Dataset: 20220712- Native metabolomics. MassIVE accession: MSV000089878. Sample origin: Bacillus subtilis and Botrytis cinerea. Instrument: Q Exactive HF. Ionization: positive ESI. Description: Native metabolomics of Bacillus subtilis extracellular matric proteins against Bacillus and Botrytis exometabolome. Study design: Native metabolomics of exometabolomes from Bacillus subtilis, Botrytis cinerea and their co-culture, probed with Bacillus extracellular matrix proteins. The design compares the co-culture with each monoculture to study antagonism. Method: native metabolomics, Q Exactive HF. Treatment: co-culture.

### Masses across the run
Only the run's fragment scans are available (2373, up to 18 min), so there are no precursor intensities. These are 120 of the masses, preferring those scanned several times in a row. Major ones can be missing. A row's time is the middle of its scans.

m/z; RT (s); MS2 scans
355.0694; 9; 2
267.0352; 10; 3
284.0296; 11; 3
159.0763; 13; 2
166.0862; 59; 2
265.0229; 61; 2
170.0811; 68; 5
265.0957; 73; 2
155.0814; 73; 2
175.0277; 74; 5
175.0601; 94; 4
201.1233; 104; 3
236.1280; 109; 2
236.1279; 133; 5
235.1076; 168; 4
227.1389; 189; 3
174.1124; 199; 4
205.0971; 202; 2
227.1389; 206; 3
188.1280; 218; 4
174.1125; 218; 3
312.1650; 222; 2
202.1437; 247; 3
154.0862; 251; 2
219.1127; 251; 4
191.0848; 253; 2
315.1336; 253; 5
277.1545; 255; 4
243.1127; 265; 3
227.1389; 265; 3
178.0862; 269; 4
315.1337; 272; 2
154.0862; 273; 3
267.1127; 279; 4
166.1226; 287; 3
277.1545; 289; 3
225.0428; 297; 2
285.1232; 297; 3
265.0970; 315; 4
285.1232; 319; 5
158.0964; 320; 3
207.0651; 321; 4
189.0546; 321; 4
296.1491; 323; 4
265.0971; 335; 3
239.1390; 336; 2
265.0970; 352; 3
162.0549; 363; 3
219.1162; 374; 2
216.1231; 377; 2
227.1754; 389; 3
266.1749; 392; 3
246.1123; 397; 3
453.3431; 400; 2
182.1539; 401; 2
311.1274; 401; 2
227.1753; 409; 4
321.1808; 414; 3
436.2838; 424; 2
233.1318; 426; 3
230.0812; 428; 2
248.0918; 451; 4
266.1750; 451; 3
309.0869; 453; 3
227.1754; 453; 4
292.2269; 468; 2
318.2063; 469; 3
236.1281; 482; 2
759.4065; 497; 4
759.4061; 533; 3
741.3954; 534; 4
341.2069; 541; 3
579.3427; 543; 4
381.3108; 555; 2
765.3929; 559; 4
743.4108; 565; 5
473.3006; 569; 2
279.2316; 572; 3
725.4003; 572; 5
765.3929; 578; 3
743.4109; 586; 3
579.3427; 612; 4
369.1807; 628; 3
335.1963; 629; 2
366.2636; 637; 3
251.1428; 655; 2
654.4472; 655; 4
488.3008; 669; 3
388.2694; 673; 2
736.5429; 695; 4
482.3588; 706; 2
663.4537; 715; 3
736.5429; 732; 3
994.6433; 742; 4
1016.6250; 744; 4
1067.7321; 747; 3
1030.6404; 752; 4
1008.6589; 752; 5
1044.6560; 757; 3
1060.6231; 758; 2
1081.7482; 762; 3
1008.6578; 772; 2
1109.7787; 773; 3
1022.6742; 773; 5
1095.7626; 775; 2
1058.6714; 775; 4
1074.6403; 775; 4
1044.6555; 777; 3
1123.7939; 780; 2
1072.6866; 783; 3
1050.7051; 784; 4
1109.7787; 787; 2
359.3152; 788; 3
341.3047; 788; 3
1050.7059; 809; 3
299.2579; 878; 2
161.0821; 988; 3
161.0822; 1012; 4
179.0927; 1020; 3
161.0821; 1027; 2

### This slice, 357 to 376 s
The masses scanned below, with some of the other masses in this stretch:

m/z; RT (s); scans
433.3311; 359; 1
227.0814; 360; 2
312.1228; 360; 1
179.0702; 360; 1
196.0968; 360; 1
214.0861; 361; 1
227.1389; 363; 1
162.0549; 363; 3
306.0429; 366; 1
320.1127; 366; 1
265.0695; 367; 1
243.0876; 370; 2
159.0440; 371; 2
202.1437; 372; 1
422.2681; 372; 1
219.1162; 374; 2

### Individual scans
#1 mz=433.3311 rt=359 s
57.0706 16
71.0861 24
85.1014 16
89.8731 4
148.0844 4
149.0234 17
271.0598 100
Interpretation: Ion formula C27H45O4+; adduct and structure open. Some main peaks are unassigned, so the spectrum may be mixed.

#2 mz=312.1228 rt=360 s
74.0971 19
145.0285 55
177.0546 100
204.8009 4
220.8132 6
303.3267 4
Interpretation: Ion formula C18H18NO4+; adduct and structure open.
Fragment ions: 145.0285 C9H5O2+ | 177.0546 C10H9O3+

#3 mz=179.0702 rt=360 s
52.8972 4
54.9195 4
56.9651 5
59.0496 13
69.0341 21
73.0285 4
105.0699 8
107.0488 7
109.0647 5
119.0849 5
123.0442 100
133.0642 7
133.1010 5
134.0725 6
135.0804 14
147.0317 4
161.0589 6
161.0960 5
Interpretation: Ion C10H11O3+, likely [M+H]+ of C10H10O3; structure open.
Fragment ions: 59.0496 C3H7O+ | 69.0341 C4H5O+ | 105.0699 C8H9+ | 107.0488 C7H7O+ | 109.0647 C7H9O+ | 123.0442 C7H7O2+ | 133.0642 C9H9O+ | 135.0804 C9H11O+

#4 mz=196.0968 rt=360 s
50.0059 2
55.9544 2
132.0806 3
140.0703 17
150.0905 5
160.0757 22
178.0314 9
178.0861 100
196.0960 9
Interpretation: Ion C10H14NO3+, likely [M+H]+ of C10H13NO3; structure open.
Chance of each structure for C10H13NO3 [M+H]+: CCCNc1c(O)cccc1C(=O)O, p=0.10 | 2-(4-hydroxyanilino)butanoic acid, CCC(Nc1ccc(O)cc1)C(=O)O, p=0.04 | other, p=0.86
Fragment ions: 140.0703 C7H10NO2+ | 160.0757 C10H10NO+ | 178.0861 C10H12NO2+ | 196.0960 precursor

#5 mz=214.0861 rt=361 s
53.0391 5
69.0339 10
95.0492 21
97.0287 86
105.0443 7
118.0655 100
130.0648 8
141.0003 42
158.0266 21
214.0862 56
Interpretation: Ion formula C13H12NO2+; adduct and structure open.
Fragment ions: 53.0391 C4H5+ | 69.0339 C4H5O+ | 95.0492 C6H7O+ | 97.0287 C5H5O2+ | 118.0655 C8H8N+ | 130.0648 C9H8N+ | 214.0862 precursor

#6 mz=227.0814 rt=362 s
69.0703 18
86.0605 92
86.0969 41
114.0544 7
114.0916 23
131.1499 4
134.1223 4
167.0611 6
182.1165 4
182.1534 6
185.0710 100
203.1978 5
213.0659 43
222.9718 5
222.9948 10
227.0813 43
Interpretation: Ion C13H11N2O2+, likely [M+H]+ of C13H10N2O2; structure open.

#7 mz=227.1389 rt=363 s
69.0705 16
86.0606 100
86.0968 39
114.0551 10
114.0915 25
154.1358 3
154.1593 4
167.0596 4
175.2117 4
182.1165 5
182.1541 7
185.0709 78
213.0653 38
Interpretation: Ion C11H19N2O3+, likely [M+H]+ of C11H18N2O3; structure open.
Fragment ions: 69.0705 C5H9+ | 86.0606 C4H8NO+ | 86.0968 C5H12N+ | 114.0551 C5H8NO2+ | 114.0915 C6H12NO+

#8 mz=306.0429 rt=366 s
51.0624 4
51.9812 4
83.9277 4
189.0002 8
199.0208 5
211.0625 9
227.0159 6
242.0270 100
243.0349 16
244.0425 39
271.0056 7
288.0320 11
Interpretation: Ion C14H12NO5S+, likely [M+H]+ of C14H11NO5S; structure open.
Fragment ions: 199.0208 C12H7OS+ | 227.0159 C13H7O2S+ | 242.0270 C13H8NO2S+ | 243.0349 C13H9NO2S+• | 244.0425 C13H10NO2S+

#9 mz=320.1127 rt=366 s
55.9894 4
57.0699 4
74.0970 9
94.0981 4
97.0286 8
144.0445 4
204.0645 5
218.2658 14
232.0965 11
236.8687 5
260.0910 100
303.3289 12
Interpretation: Best ion formula, uncertain: C16H18NO6+.

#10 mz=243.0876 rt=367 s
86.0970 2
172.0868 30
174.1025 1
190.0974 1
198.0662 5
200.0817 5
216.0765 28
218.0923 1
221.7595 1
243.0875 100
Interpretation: [M+H]+, C12H10N4O2, n1c2cc(C)c(C)cc2nc2nc(O)nc(O)c12, lumichrome [level 2].
Fragment ions: 172.0868 C10H10N3+ | 198.0662 C11H8N3O+ | 200.0817 C11H10N3O+ | 216.0765 C11H10N3O2+ | 243.0875 precursor

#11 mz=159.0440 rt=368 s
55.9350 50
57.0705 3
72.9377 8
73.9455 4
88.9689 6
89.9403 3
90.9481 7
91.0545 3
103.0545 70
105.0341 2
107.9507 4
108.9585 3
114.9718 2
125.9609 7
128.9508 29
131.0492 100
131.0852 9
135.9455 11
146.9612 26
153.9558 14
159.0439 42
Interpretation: Ion formula C10H7O2+; adduct and structure open.
Chance of each structure for C10H6O2 [M+H]+: 1,2-Naphthoquinone, O=C1C=Cc2ccccc2C1=O, p=0.21 | 1,4-Naphthoquinone, O=C1C=CC(=O)c2ccccc21, p=0.07 | 3-methylideneindene-1,2-dione, C=C1C(=O)C(=O)c2ccccc21, p=0.05 | other, p=0.67
Fragment ions: 103.0545 C8H7+ | 131.0492 C9H7O+ | 159.0439 precursor

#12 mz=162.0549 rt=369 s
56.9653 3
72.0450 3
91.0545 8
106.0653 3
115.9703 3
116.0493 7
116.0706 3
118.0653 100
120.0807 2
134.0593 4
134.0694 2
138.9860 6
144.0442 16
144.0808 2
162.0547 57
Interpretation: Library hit: Indole-3-carboxylic acid; C9H7NO2; [M+H]+; c1[nH]c2ccccc2c1C(=O)O.
Fragment ions: 91.0545 C7H7+ | 116.0493 C8H6N+ | 118.0653 C8H8N+ | 144.0442 C9H6NO+ | 162.0547 precursor

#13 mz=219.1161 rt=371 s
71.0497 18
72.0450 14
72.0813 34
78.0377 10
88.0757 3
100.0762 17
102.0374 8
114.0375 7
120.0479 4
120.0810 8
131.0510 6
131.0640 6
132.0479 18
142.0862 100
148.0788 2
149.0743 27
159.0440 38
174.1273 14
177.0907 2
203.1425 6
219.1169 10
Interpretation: Ion C9H19N2O2S+, likely [M+H]+ of C9H18N2O2S; structure open.
Chance of each structure for C9H18N2O2S [M+H]+: CC(C)C(=O)NCCC(=O)NCCS (in silico), p=0.16 | N-[3-oxo-3-(2-sulfanylethylamino)propyl]butanamide, CCCC(=O)NCCC(=O)NCCS, p=0.08 | other, p=0.76
Fragment ions: 71.0497 C4H7O+ | 72.0450 C3H6NO+ | 72.0813 C4H10N+ | 78.0377 C2H8NS+ | 100.0762 C5H10NO+ | 102.0374 C4H8NS+ | 114.0375 C5H8NS+ | 120.0810 C8H10N+ | 131.0640 C5H11N2S+ | 132.0479 C5H10NOS+ | 142.0862 C7H12NO2+ | 149.0743 C5H13N2OS+ | 219.1169 precursor

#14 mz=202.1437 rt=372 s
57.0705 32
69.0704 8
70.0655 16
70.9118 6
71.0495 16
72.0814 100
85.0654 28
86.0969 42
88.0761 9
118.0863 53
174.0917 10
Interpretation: Ion C10H20NO3+, likely [M+H]+ of C10H19NO3; structure open. Class: Carboxylic acids and derivatives.
Chance of each structure for C10H19NO3 [M+H]+: 3-methyl-2-(2-methylbutanoylamino)butanoic acid, CCC(C)C(=O)NC(C(=O)O)C(C)C (in silico), p=0.07 | CC(C)CC(=O)NC(C(=O)O)C(C)C, p=0.04 | other, p=0.89
Fragment ions: 57.0705 C4H9+ | 69.0704 C5H9+ | 70.0655 C4H8N+ | 71.0495 C4H7O+ | 72.0814 C4H10N+ | 85.0654 C5H9O+ | 86.0969 C5H12N+ | 88.0761 C4H10NO+ | 118.0863 C5H12NO2+

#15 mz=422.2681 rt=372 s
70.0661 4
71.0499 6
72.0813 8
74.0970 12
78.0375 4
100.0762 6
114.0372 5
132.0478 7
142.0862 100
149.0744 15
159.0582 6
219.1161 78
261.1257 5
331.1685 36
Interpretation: Formula candidates: C19H40N3O5S+, score 0.79. If right, neutral C19H39N3O5S, [M+H]+. Assuming C19H40N3O5S+: assigned ions: 219.1161 C9H19N2O2S+, 159.0582 C6H11N2OS+, 149.0744 C5H13N2OS+, 142.0862 C7H12NO2+, 132.0478 C5H10NOS+, 114.0372 C5H8NS+, 100.0762 C5H10NO+, 78.0375 C2H8NS+, 74.0970 C4H12N+, 72.0813 C4H10N+, 71.0499 C4H7O+. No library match.

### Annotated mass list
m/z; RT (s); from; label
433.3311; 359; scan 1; probably C27H45O4+ (the spectrum may be mixed)
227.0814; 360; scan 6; probably C13H10N2O2 [M+H]+
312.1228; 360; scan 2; C18H18NO4+
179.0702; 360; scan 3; probably C10H10O3 [M+H]+
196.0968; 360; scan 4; probably C10H13NO3 [M+H]+
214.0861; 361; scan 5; C13H12NO2+
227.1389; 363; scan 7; probably C11H18N2O3 [M+H]+
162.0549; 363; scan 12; putatively Indole-3-carboxylic acid, C9H7NO2 [M+H]+
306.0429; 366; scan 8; probably C14H11NO5S [M+H]+
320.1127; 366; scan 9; tentatively C16H18NO6+
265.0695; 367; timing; probably [M+Na]+ of the molecule that gives 243.0876 (putatively lumichrome)
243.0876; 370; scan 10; putatively lumichrome, C12H10N4O2 [M+H]+
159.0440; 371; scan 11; C10H7O2+
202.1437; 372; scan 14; probably C10H19NO3 [M+H]+
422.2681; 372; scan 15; unknown
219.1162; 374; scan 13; probably C9H18N2O2S [M+H]+

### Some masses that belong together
- At 370 s, 2 masses probably come from one molecule, putatively lumichrome (C12H10N4O2): 243.0876 [M+H]+ and 265.0695 [M+Na]+.